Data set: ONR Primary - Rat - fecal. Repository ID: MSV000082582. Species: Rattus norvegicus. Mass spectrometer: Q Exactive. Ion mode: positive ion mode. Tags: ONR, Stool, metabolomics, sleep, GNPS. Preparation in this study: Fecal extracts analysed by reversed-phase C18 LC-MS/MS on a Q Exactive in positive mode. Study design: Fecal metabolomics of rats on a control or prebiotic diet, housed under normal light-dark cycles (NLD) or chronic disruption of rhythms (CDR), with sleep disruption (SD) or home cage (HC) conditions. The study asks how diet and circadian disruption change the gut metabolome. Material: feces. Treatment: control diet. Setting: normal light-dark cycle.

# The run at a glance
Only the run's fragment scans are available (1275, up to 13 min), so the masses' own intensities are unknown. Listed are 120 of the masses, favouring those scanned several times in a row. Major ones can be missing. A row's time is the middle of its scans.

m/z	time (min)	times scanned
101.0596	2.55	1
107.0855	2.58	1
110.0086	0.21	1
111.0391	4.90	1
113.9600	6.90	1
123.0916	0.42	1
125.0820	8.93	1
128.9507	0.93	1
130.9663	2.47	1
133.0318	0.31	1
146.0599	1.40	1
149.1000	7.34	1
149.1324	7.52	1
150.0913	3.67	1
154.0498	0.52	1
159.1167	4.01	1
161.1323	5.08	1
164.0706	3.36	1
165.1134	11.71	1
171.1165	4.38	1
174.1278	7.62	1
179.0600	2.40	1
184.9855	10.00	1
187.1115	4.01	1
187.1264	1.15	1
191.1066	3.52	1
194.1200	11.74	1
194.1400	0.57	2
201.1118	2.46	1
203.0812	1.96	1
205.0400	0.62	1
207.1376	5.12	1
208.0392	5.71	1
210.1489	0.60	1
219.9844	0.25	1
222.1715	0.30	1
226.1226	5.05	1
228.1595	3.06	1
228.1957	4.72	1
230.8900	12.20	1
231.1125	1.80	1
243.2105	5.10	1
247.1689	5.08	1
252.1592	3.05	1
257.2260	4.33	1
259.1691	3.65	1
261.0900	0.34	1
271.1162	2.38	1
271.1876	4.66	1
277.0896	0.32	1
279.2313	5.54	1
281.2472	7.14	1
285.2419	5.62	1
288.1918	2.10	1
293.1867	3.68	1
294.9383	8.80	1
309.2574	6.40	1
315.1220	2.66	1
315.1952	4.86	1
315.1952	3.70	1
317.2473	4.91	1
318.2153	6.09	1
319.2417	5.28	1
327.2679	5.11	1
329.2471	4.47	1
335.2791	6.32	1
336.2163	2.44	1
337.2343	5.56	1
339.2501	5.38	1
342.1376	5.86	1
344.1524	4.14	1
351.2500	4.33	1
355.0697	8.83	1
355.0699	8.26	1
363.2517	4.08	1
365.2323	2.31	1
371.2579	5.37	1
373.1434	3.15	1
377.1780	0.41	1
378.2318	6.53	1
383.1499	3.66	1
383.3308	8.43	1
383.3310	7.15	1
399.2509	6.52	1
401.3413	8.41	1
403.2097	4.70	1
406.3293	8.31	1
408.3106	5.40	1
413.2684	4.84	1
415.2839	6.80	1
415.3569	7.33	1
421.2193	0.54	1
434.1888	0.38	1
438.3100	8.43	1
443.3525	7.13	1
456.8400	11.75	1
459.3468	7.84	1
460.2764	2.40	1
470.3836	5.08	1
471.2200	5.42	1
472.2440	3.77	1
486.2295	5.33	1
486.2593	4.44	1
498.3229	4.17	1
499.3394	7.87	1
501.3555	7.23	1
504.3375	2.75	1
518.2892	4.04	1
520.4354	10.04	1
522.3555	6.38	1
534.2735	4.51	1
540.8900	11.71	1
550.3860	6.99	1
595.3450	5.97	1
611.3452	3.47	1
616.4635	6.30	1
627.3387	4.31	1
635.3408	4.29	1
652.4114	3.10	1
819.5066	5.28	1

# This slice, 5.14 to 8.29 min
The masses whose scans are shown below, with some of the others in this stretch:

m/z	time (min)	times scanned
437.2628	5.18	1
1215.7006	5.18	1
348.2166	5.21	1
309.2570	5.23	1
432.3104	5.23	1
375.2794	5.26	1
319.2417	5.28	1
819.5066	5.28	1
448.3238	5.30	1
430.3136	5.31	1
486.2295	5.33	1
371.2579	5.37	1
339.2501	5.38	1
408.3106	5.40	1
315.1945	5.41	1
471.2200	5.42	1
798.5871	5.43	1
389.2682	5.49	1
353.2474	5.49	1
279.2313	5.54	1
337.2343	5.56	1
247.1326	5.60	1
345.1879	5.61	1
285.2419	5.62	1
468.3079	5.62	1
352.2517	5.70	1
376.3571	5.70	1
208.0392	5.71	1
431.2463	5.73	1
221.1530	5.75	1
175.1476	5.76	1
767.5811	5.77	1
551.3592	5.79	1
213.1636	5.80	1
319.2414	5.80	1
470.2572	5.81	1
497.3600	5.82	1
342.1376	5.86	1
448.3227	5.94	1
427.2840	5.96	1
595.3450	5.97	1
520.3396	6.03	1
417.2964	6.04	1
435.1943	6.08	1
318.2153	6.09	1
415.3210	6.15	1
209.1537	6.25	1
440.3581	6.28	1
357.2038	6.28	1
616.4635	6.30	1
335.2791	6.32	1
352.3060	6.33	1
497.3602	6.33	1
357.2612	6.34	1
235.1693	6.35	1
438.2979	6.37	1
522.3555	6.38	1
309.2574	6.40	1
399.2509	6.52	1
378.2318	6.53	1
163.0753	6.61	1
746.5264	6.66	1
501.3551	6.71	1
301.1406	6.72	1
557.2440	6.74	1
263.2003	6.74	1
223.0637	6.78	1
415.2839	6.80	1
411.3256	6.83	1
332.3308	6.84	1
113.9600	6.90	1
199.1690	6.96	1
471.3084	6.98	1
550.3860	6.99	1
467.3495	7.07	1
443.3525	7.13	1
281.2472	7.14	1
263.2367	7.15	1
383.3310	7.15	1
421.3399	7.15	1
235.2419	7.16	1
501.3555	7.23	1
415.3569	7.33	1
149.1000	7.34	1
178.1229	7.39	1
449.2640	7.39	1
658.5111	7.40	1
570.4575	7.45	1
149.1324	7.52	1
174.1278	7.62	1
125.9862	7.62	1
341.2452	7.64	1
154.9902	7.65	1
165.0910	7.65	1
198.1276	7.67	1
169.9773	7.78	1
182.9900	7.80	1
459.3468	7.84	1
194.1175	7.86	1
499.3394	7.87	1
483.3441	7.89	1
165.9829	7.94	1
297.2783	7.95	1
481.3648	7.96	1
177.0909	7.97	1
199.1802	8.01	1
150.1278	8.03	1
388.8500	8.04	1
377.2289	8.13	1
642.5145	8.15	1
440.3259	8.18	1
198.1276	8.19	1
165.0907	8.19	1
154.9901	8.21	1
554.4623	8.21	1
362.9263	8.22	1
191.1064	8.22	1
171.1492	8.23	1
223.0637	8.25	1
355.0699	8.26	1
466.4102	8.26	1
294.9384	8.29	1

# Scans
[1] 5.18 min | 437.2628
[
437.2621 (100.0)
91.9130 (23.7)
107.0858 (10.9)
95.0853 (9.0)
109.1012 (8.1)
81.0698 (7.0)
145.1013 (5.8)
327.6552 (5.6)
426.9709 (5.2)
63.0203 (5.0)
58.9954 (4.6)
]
Low-mass fragments fit 145.1013 C11H13+, 109.1012 C8H13+, 107.0858 C8H11+, 95.0853 C7H11+, 81.0698 C6H9+.

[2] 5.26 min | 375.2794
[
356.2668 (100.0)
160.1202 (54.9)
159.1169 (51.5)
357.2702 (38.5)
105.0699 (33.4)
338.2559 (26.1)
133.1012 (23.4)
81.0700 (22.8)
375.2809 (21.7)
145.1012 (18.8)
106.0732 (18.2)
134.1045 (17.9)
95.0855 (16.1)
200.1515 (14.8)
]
Low-mass fragments fit 159.1169 C12H15+, 145.1012 C11H13+, 133.1012 C10H13+, 105.0699 C8H9+, 95.0855 C7H11+, 81.0700 C6H9+.

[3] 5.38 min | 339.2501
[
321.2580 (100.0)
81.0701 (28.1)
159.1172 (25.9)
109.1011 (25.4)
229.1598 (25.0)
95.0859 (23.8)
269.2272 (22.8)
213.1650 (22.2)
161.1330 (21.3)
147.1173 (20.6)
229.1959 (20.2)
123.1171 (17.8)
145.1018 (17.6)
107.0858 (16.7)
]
Low-mass fragments fit 123.1171 C9H15+, 109.1011 C8H13+, 107.0858 C8H11+, 95.0859 C7H11+, 81.0701 C6H9+.

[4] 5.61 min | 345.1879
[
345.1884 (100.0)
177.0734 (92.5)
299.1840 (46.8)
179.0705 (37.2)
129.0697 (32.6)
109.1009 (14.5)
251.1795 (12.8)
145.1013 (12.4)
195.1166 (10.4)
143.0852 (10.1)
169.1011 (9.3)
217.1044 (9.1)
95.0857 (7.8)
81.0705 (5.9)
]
Likely formula C21H28O2S ([M+H]+, ion C21H29O2S+). Likely class: Prenol lipids.
Assigned peaks:
345.1884 C21H29O2S+ (precursor)
299.1840 C20H27S+ loss of CH2O2
251.1795 C19H23+ loss of C2H6O2S
217.1044 C14H17S+
195.1166 C15H15+
177.0734 C11H13S+
169.1011 C13H13+
145.1013 C11H13+
143.0852 C11H11+
129.0697 C10H9+
109.1009 C8H13+
95.0857 C7H11+
81.0705 C6H9+

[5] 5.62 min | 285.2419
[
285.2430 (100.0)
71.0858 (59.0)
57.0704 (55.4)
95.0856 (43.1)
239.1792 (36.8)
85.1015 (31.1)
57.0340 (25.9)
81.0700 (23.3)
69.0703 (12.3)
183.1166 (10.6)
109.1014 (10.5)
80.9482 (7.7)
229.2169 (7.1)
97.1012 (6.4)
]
Ion formula C17H33O3+; adduct and structure open.
Assigned peaks:
285.2430 C17H33O3+ (precursor)
229.2169 C14H29O2+ loss of C3H4O
109.1014 C8H13+
97.1012 C7H13+
95.0856 C7H11+
85.1015 C6H13+
81.0700 C6H9+
71.0858 C5H11+
69.0703 C5H9+
57.0704 C4H9+
57.0340 C3H5O+

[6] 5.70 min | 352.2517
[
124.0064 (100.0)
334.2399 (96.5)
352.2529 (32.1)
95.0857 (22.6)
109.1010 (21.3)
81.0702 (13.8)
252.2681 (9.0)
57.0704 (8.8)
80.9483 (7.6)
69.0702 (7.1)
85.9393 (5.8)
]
Likely formula C17H37NO4S ([M+H]+, ion C17H38NO4S+).
Assigned peaks:
352.2529 C17H38NO4S+ (precursor)
334.2399 C17H36NO3S+ loss of H2O
252.2681 C17H34N+
124.0064 C2H6NO3S+
109.1010 C8H13+
95.0857 C7H11+
81.0702 C6H9+
69.0702 C5H9+
57.0704 C4H9+

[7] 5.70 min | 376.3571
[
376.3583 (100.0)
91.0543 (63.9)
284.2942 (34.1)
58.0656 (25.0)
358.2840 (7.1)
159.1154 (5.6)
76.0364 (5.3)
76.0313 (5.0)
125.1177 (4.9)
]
Likely formula C25H46NO ([M]+, ion C25H46NO+).
Assigned peaks:
376.3583 C25H46NO+ (precursor)
284.2942 C18H38NO+ loss of C7H8
91.0543 C7H7+
58.0656 C3H8N+
Structure candidates for C25H46NO [M]+, most likely first:
C[N+](C)(CCCCCCCCCCCCCCCCO)Cc1ccccc1 (in silico) 0.18
other 0.82

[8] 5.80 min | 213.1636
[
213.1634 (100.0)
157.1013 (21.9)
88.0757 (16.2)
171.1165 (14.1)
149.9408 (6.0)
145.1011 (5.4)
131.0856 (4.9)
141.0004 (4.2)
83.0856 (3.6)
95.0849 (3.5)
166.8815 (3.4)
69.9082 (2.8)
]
Ion formula C16H21+; adduct and structure open.
Assigned peaks:
213.1634 C16H21+ (precursor)
171.1165 C13H15+ loss of C3H6
157.1013 C12H13+ loss of C4H8
145.1011 C11H13+ loss of C5H8
131.0856 C10H11+ loss of C6H10
95.0849 C7H11+
83.0856 C6H11+
Structure candidates for C16H22O [M+H-H2O]+, most likely first:
1,1,4a-trimethyl-3,4,9,9a-tetrahydro-2H-fluoren-9-ol, CC1(C)CCCC2(C)c3ccccc3C(O)C12 0.06
1,4a-dimethyl-2,3,4,9,10,10a-hexahydrophenanthren-1-ol, CC1(O)CCCC2(C)c3ccccc3CCC12 0.06
2,4a-dimethyl-1,3,4,9,10,10a-hexahydrophenanthren-2-ol, CC1(O)CCC2(C)c3ccccc3CCC2C1 0.05
other 0.83

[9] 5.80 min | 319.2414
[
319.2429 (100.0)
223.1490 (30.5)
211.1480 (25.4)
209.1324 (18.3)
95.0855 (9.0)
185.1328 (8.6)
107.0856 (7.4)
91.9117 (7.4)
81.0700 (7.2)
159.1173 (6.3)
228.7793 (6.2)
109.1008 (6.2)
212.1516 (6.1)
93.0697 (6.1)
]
Ion formula C24H31+; adduct and structure open.
Assigned peaks:
319.2429 C24H31+ (precursor)
223.1490 C17H19+ loss of C7H12
211.1480 C16H19+
209.1324 C16H17+
185.1328 C14H17+
159.1173 C12H15+
109.1008 C8H13+
107.0856 C8H11+
95.0855 C7H11+
93.0697 C7H9+
81.0700 C6H9+

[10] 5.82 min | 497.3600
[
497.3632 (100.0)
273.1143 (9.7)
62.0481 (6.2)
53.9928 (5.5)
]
Ion formula C30H50NaO4+; adduct and structure open. Another ion of the same compound would help confirm this.

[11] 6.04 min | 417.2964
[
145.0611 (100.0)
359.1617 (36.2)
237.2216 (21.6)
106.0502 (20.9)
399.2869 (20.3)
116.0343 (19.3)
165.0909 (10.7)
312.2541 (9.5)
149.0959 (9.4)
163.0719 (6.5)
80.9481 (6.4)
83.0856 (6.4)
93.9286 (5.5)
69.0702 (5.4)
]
Likely formula C21H40N2O6 ([M+H]+, ion C21H41N2O6+). A better scan would help confirm this.
Assigned peaks:
399.2869 C21H39N2O5+ loss of H2O
312.2541 C18H34NO3+
237.2216 C16H29O+
165.0909 C10H13O2+
163.0719 C5H11N2O4+
149.0959 C10H13O+
145.0611 C5H9N2O3+
116.0343 C4H6NO3+
106.0502 C3H8NO3+
83.0856 C6H11+
69.0702 C5H9+
Structure candidates for C21H40N2O6 [M+H]+, most likely first:
CCCCCCCCCCCCCC(O)CC(=O)NCC(=O)NC(CO)C(=O)O (in silico) 0.11
CC(C)CCCCCCCCCCC(O)CC(=O)NCC(=O)NC(CO)C(=O)O (in silico) 0.04
other 0.85

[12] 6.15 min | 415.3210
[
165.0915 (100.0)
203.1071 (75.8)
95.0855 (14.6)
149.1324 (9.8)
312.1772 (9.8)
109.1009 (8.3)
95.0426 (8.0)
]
Best ion formula, uncertain: C27H43O3+.
Assigned peaks:
203.1071 C13H15O2+
165.0915 C10H13O2+
149.1324 C11H17+
109.1009 C8H13+
95.0855 C7H11+

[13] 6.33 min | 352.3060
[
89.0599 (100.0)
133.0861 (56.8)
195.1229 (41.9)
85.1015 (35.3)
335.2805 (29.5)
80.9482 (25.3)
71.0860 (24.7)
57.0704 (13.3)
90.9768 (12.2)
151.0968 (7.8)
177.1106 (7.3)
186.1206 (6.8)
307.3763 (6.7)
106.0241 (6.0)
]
[M+NH4]+ of C18H38O5; a weak lead is 2-[2-[2-(2-decoxyethoxy)ethoxy]ethoxy]ethanol, CCCCCCCCCCOCCOCCOCCOCCO or something close to it.
Assigned peaks:
335.2805 C18H39O5+ loss of NH3
195.1229 C8H19O5+
151.0968 C6H15O4+
85.1015 C6H13+
71.0860 C5H11+
57.0704 C4H9+

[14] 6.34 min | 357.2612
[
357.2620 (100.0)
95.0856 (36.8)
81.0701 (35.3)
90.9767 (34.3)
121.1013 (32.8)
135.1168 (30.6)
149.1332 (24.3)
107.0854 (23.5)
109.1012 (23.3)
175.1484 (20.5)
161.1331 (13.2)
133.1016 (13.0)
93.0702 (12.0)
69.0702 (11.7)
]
Elutes with scan 13, and together they fit one molecule, C18H38O5, as [M+NH4]+ there and [M+Na]+ here. [M+Na]+ of C18H38O5; a weak lead is 2-[2-[2-(2-decoxyethoxy)ethoxy]ethoxy]ethanol, CCCCCCCCCCOCCOCCOCCOCCO or something close to it. Another ion of the same compound would help confirm this.
Assigned peaks:
357.2620 C18H38NaO5+ (precursor)
175.1484 C13H19+
161.1331 C12H17+
149.1332 C11H17+
135.1168 C10H15+
133.1016 C10H13+
121.1013 C9H13+
109.1012 C8H13+
107.0854 C8H11+
95.0856 C7H11+
93.0702 C7H9+
81.0701 C6H9+
69.0702 C5H9+

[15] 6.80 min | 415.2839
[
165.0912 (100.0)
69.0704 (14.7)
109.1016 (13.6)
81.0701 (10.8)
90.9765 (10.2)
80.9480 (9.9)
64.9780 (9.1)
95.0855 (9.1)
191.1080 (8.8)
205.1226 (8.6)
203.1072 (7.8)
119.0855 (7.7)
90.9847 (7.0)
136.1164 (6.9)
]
[M+H]+ of C26H38O4; best candidate, uncertain: 11'-Carboxy-alpha-tocotrienol, CC(=CCCC1(C)CCc2c(C)c(O)c(C)c(C)c2O1)CCC=C(C)CCC(=O)O. Likely class: Prenol lipids.
Assigned peaks:
205.1226 C13H17O2+
203.1072 C13H15O2+
165.0912 C10H13O2+
119.0855 C9H11+
109.1016 C8H13+
95.0855 C7H11+
81.0701 C6H9+
69.0704 C5H9+
Structure candidates for C26H38O4 [M+H]+, most likely first:
11'-Carboxy-alpha-tocotrienol, CC(=CCCC1(C)CCc2c(C)c(O)c(C)c(C)c2O1)CCC=C(C)CCC(=O)O 0.51
other 0.49

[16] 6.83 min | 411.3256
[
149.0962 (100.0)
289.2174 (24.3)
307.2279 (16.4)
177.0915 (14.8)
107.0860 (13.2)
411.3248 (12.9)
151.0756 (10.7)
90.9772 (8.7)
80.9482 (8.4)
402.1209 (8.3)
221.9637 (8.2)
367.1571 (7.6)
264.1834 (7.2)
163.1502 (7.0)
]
Likely formula C28H42O2 ([M+H]+, ion C28H43O2+).
Assigned peaks:
411.3248 C28H43O2+ (precursor)
289.2174 C19H29O2+
177.0915 C11H13O2+
151.0756 C9H11O2+
149.0962 C10H13O+
107.0860 C8H11+

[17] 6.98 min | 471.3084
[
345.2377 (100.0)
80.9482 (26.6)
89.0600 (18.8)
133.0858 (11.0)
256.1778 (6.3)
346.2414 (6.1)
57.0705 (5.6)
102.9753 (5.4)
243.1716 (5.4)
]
Low-mass fragments fit 133.0858 C6H13O3+, 89.0600 C4H9O2+, 57.0705 C4H9+.

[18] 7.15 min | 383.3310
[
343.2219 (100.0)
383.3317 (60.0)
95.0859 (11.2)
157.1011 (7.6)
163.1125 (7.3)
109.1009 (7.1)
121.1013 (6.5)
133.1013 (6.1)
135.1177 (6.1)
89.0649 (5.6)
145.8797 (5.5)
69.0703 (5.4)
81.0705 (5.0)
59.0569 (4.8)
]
Ion formula C27H43O+; adduct and structure open. A better scan would help confirm this. Some main peaks are unassigned, so the spectrum may be mixed.

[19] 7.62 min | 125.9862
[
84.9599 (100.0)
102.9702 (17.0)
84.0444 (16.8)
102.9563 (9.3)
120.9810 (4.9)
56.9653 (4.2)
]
Reads as calcium adduct ion (CaC3H4NO2+).

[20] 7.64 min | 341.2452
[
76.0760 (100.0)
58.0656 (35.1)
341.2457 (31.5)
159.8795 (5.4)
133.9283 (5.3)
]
Best ion formula, uncertain: C21H34NaO2+. Another ion of the same compound would help confirm this. Some main peaks are unassigned, so the spectrum may be mixed.

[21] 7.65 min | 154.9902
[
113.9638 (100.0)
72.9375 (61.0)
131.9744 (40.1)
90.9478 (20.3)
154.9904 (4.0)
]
Reads as inorganic or metal-containing ion.

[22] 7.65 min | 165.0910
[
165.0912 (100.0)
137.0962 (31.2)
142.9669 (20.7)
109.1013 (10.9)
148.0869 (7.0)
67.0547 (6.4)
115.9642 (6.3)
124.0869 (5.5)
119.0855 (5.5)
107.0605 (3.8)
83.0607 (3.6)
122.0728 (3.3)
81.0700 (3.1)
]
Likely formula C10H12O2 ([M+H]+, ion C10H13O2+).
Assigned peaks:
165.0912 C10H13O2+ (precursor)
137.0962 C9H13O+ loss of CO
122.0728 C8H10O+•
119.0855 C9H11+ loss of CH2O2
109.1013 C8H13+ loss of C2O2
81.0700 C6H9+ loss of C4H4O2
67.0547 C5H7+ loss of C5H6O2
Structure candidates for C10H12O2 [M+H]+, most likely first:
Duroquinone, CC1=C(C)C(=O)C(C)=C(C)C1=O 0.62
CC1=C2CCC(C)C=C2OC1=O 0.04
other 0.34

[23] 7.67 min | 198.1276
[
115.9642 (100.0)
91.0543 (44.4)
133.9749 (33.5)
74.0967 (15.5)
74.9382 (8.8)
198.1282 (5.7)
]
Ion formula C14H16N+; adduct and structure open. Some main peaks are unassigned, so the spectrum may be mixed.

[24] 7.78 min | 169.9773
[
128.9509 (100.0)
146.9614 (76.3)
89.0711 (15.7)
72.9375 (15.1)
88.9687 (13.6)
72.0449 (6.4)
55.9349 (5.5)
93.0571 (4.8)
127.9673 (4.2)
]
Reads as inorganic or metal-containing ion.

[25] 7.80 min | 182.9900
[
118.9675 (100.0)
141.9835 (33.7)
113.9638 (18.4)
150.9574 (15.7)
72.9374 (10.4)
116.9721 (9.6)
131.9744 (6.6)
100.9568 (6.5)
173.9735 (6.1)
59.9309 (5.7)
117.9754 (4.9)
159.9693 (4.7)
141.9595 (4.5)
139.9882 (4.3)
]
Reads as inorganic or metal-containing ion.

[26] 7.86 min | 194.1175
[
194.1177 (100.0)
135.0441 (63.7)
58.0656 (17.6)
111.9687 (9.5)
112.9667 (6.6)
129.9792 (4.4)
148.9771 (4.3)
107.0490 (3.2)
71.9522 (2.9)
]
Likely formula C11H16NO2 ([M]+, ion C11H16NO2+).
Assigned peaks:
194.1177 C11H16NO2+ (precursor)
135.0441 C8H7O2+ loss of C3H9N
107.0490 C7H7O+ loss of C4H9NO
58.0656 C3H8N+
Structure candidates for C11H16NO2 [M]+, most likely first:
(4-carboxyphenyl)methyl-trimethylazanium, C[N+](C)(C)Cc1ccc(C(=O)O)cc1 0.53
other 0.47

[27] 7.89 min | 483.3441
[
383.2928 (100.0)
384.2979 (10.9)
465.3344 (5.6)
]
Not annotated.

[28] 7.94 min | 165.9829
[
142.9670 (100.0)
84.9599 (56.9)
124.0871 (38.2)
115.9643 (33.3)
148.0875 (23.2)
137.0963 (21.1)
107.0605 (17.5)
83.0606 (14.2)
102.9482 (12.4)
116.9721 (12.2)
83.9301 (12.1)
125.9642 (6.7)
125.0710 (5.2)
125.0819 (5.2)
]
Reads as inorganic or metal-containing ion.

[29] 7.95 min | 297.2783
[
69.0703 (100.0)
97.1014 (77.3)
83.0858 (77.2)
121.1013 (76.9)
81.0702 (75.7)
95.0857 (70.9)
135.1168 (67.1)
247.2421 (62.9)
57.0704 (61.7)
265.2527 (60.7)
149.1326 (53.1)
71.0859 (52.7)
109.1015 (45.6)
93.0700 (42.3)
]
Tentatively the lipid FA 18:1 methyl ester (C19H36O2, [M+H]+).
Assigned peaks:
265.2527 C18H33O+ loss of CH4O
247.2421 C18H31+
149.1326 C11H17+
135.1168 C10H15+
121.1013 C9H13+
109.1015 C8H13+
97.1014 C7H13+
95.0857 C7H11+
93.0700 C7H9+
83.0858 C6H11+
81.0702 C6H9+
71.0859 C5H11+
69.0703 C5H9+
57.0704 C4H9+

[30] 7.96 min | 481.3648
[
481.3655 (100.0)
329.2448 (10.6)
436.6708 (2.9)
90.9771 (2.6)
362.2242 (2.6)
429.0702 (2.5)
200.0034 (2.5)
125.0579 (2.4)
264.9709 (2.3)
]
Best ion formula, uncertain: C30H50NaO3+. A better scan would help confirm this.

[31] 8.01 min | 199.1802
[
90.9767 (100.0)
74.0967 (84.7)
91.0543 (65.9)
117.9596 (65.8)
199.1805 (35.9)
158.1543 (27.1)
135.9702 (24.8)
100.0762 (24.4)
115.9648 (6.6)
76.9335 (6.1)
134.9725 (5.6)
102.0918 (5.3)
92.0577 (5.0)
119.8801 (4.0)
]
Best ion formula, uncertain: C11H23N2O+.
Assigned peaks:
199.1805 C11H23N2O+ (precursor)
158.1543 C9H20NO+ loss of C2H3N
102.0918 C5H12NO+ loss of C6H11N
100.0762 C5H10NO+ loss of C6H13N
91.0543 C7H7+
74.0967 C4H12N+
Structure candidates for C11H22N2O [M+H]+, most likely first:
3-cyclohexyl-1,1-diethylurea, CCN(CC)C(=O)NC1CCCCC1 0.49
other 0.51

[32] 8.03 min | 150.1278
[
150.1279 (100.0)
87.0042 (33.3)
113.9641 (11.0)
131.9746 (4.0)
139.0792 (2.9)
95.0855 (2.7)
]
Best ion formula, uncertain: C10H16N+.

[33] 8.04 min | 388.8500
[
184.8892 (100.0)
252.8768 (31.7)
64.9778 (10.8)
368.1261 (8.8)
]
Reads as inorganic or metal-containing ion. A better scan would help confirm this.

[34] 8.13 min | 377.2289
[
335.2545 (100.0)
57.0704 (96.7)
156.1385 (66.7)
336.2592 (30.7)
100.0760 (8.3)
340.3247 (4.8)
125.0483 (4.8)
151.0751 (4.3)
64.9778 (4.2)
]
Low-mass fragments fit 156.1385 C9H18NO+, 100.0760 C5H10NO+, 57.0704 C4H9+.

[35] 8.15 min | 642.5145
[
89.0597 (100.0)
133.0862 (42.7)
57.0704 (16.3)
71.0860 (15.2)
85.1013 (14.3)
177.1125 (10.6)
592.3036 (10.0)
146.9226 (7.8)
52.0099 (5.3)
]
[M+NH4]+ of C33H68O10; a weak lead is CCCCCCCCCCCCCCCOCCOCCOCCOCCOCCOCCOCCOCCOCCO or something close to it.
Assigned peaks:
177.1125 C8H17O4+
133.0862 C6H13O3+
89.0597 C4H9O2+
85.1013 C6H13+
71.0860 C5H11+
57.0704 C4H9+

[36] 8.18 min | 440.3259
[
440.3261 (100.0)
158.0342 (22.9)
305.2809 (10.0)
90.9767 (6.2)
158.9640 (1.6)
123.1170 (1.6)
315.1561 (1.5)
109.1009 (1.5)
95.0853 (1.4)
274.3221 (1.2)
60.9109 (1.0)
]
Low-mass fragments fit 123.1170 C9H15+, 109.1009 C8H13+, 95.0853 C7H11+.

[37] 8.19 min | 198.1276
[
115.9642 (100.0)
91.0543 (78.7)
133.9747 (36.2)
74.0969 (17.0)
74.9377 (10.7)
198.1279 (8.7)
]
Ion formula C14H16N+; adduct and structure open. Some main peaks are unassigned, so the spectrum may be mixed.

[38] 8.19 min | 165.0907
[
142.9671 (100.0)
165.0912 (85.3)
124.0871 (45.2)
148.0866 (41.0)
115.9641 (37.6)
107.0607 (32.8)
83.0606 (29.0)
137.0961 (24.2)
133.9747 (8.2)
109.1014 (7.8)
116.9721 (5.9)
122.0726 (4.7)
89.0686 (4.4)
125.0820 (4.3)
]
Likely formula C10H12O2 ([M+H]+, ion C10H13O2+). Some main peaks are unassigned, so the spectrum may be mixed.

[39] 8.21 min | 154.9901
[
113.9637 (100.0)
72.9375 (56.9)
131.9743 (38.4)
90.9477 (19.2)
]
Reads as inorganic or metal-containing ion.

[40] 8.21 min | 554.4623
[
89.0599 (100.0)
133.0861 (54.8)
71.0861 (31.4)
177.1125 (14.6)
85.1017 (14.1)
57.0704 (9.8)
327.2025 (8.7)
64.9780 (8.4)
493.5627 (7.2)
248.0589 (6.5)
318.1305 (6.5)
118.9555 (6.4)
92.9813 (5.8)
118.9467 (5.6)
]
[M+NH4]+ of C29H60O8; a weak lead is CCCCCCCCCCCCCCCOCCOCCOCCOCCOCCOCCOCCO or something close to it.
Assigned peaks:
327.2025 C14H31O8+
85.1017 C6H13+
71.0861 C5H11+
57.0704 C4H9+

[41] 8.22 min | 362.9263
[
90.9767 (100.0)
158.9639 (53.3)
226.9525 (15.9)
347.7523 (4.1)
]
Reads as salt cluster ion.

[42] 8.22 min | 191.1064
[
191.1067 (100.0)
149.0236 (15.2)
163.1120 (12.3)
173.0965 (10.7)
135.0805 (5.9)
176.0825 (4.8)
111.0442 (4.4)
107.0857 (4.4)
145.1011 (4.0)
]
Likely formula C12H14O2 ([M+H]+, ion C12H15O2+).
Assigned peaks:
191.1067 C12H15O2+ (precursor)
176.0825 C11H12O2+•
173.0965 C12H13O+ loss of H2O
163.1120 C11H15O+ loss of CO
145.1011 C11H13+ loss of CH2O2
135.0805 C9H11O+ loss of C3H4O
111.0442 C6H7O2+ loss of C6H8
107.0857 C8H11+ loss of C4H4O2

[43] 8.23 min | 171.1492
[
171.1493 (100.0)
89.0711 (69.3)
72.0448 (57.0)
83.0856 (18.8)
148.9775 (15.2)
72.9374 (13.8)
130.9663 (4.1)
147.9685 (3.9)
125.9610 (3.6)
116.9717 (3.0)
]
[M+H]+ of C9H18N2O; best candidate, uncertain: 3-Cyclohexyl-1,1-dimethylurea, CN(C)C(=O)NC1CCCCC1.
Assigned peaks:
171.1493 C9H19N2O+ (precursor)
89.0711 C3H9N2O+ loss of C6H10
83.0856 C6H11+ loss of C3H8N2O
72.0448 C3H6NO+ loss of C6H13N
Structure candidates for C9H18N2O [M+H]+, most likely first:
3-Cyclohexyl-1,1-dimethylurea, CN(C)C(=O)NC1CCCCC1 0.59
other 0.41

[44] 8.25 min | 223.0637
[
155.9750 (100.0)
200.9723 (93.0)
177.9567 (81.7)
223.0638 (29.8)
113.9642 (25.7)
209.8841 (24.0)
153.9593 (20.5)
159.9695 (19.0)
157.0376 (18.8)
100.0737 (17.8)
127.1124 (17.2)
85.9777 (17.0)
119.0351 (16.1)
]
Reads as inorganic or metal-containing ion.

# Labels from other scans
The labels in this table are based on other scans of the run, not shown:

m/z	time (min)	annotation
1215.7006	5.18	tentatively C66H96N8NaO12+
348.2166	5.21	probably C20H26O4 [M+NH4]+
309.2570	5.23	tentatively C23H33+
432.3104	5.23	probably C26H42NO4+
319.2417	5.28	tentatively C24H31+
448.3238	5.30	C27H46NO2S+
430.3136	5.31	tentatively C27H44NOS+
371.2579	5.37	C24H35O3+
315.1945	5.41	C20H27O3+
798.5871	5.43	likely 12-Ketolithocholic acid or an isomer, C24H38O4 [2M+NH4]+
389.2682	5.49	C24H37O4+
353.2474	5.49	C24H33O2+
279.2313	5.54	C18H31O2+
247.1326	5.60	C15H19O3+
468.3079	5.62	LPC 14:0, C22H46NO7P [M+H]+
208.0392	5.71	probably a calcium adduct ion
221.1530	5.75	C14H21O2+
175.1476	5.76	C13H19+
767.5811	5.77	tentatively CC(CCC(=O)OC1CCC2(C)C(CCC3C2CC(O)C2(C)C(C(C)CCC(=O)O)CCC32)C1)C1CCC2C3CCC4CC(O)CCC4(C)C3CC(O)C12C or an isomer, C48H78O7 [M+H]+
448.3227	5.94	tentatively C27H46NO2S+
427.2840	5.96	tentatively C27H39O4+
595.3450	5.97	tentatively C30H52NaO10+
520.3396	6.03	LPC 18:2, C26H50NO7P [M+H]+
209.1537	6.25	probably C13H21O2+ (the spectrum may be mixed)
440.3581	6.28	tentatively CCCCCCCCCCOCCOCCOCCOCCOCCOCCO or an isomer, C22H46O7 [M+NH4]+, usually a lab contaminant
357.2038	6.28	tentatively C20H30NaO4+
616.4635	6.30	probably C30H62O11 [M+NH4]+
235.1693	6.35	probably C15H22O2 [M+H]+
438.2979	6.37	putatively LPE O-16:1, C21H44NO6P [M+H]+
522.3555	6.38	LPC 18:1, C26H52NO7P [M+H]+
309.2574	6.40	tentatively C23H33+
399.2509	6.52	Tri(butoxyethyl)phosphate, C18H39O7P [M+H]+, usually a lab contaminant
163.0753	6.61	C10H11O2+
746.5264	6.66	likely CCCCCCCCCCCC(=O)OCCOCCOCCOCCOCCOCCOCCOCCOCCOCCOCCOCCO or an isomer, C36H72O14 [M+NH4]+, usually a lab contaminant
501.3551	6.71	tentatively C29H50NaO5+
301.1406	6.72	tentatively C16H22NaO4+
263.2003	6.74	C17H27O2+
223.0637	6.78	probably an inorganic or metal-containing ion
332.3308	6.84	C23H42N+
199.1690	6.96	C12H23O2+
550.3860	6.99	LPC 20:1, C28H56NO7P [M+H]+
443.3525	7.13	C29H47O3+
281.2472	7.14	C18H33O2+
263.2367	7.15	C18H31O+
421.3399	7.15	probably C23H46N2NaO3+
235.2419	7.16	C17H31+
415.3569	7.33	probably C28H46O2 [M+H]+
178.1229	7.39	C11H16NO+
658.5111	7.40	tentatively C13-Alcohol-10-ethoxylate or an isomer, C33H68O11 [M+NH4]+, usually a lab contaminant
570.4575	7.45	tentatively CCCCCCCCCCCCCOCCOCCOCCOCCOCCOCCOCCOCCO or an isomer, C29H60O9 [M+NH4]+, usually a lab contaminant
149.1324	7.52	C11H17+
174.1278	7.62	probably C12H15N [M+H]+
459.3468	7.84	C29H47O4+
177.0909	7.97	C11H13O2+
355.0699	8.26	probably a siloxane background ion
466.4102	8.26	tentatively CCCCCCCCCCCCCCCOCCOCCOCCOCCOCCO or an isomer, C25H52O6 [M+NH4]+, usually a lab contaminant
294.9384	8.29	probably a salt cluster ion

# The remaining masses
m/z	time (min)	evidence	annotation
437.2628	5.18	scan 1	unlabelled
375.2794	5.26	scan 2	unlabelled
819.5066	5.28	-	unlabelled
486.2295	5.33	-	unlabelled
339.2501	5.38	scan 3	unlabelled
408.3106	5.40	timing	probably [M+NH4]+ of the molecule that gives 798.5871 (likely 12-Ketolithocholic acid or an isomer)
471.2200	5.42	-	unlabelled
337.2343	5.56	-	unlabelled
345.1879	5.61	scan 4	probably C21H28O2S [M+H]+
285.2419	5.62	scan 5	C17H33O3+
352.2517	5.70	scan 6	probably C17H37NO4S [M+H]+
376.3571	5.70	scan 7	probably C25H46NO [M]+
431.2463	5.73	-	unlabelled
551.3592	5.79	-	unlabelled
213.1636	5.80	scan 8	C16H21+
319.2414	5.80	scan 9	C24H31+
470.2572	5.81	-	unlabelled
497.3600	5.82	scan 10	probably C30H50NaO4+
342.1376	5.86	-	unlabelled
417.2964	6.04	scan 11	probably C21H40N2O6 [M+H]+
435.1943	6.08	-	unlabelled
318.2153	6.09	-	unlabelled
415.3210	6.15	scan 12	tentatively C27H43O3+
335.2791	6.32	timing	probably [M+H]+ of the molecule that gives 352.3060 (C18H38O5), usually a lab contaminant
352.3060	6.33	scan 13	tentatively 2-[2-[2-(2-decoxyethoxy)ethoxy]ethoxy]ethanol or an isomer, C18H38O5 [M+NH4]+, usually a lab contaminant
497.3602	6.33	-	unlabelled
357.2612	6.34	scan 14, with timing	probably [M+Na]+ of the molecule that gives 352.3060 (C18H38O5), usually a lab contaminant
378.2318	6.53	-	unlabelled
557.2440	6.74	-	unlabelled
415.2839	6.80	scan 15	tentatively 11'-Carboxy-alpha-tocotrienol, C26H38O4 [M+H]+
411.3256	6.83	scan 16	probably C28H42O2 [M+H]+
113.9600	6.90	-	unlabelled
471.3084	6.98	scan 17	unlabelled
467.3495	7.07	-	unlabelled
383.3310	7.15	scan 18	probably C27H43O+ (the spectrum may be mixed)
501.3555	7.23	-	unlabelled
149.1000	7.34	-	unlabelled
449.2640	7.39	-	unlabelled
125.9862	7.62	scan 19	probably a calcium adduct ion
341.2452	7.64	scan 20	tentatively C21H34NaO2+ (the spectrum may be mixed)
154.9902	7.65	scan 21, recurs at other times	probably an inorganic or metal-containing ion (perhaps background, or a peak's tail)
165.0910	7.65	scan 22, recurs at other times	probably C10H12O2 [M+H]+ (perhaps background, or a peak's tail)
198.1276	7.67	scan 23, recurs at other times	probably C14H16N+ (the spectrum may be mixed) (perhaps background, or a peak's tail)
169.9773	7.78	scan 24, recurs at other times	probably an inorganic or metal-containing ion (perhaps background, or a peak's tail)
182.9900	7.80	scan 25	probably an inorganic or metal-containing ion
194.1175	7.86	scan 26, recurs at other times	probably C11H16NO2 [M]+ (perhaps background, or a peak's tail)
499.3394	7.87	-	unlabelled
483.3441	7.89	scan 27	unlabelled
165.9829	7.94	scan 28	probably an inorganic or metal-containing ion
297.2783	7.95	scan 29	tentatively FA 18:1 methyl ester, C19H36O2 [M+H]+
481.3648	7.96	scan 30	tentatively C30H50NaO3+
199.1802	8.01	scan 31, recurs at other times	tentatively C11H23N2O+ (perhaps background, or a peak's tail)
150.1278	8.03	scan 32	tentatively C10H16N+
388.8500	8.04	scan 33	probably an inorganic or metal-containing ion
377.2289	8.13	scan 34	unlabelled
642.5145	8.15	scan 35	tentatively CCCCCCCCCCCCCCCOCCOCCOCCOCCOCCOCCOCCOCCOCCO or an isomer, C33H68O10 [M+NH4]+, usually a lab contaminant
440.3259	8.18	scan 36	unlabelled
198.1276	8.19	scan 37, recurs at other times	probably C14H16N+ (the spectrum may be mixed) (perhaps background, or a peak's tail)
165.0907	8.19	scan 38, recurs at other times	probably C10H12O2 [M+H]+ (the spectrum may be mixed) (perhaps background, or a peak's tail)
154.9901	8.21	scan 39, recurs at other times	probably an inorganic or metal-containing ion (perhaps background, or a peak's tail)
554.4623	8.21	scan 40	tentatively CCCCCCCCCCCCCCCOCCOCCOCCOCCOCCOCCOCCO or an isomer, C29H60O8 [M+NH4]+, usually a lab contaminant
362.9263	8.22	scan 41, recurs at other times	probably a salt cluster ion (perhaps background, or a peak's tail)
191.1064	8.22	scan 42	probably C12H14O2 [M+H]+
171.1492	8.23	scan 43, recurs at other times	tentatively 3-Cyclohexyl-1,1-dimethylurea, C9H18N2O [M+H]+ (perhaps background, or a peak's tail)
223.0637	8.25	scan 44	probably an inorganic or metal-containing ion

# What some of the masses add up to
- At 5.43 min, 2 masses probably come from one molecule, likely 12-Ketolithocholic acid or an isomer (C24H38O4): 798.5871 [2M+NH4]+ and 408.3106 [M+NH4]+.
- At 6.33 min, 3 masses probably come from one molecule, tentatively 2-[2-[2-(2-decoxyethoxy)ethoxy]ethoxy]ethanol or an isomer (C18H38O5), usually a lab contaminant: 352.3060 [M+NH4]+, 335.2791 [M+H]+ and 357.2612 [M+Na]+.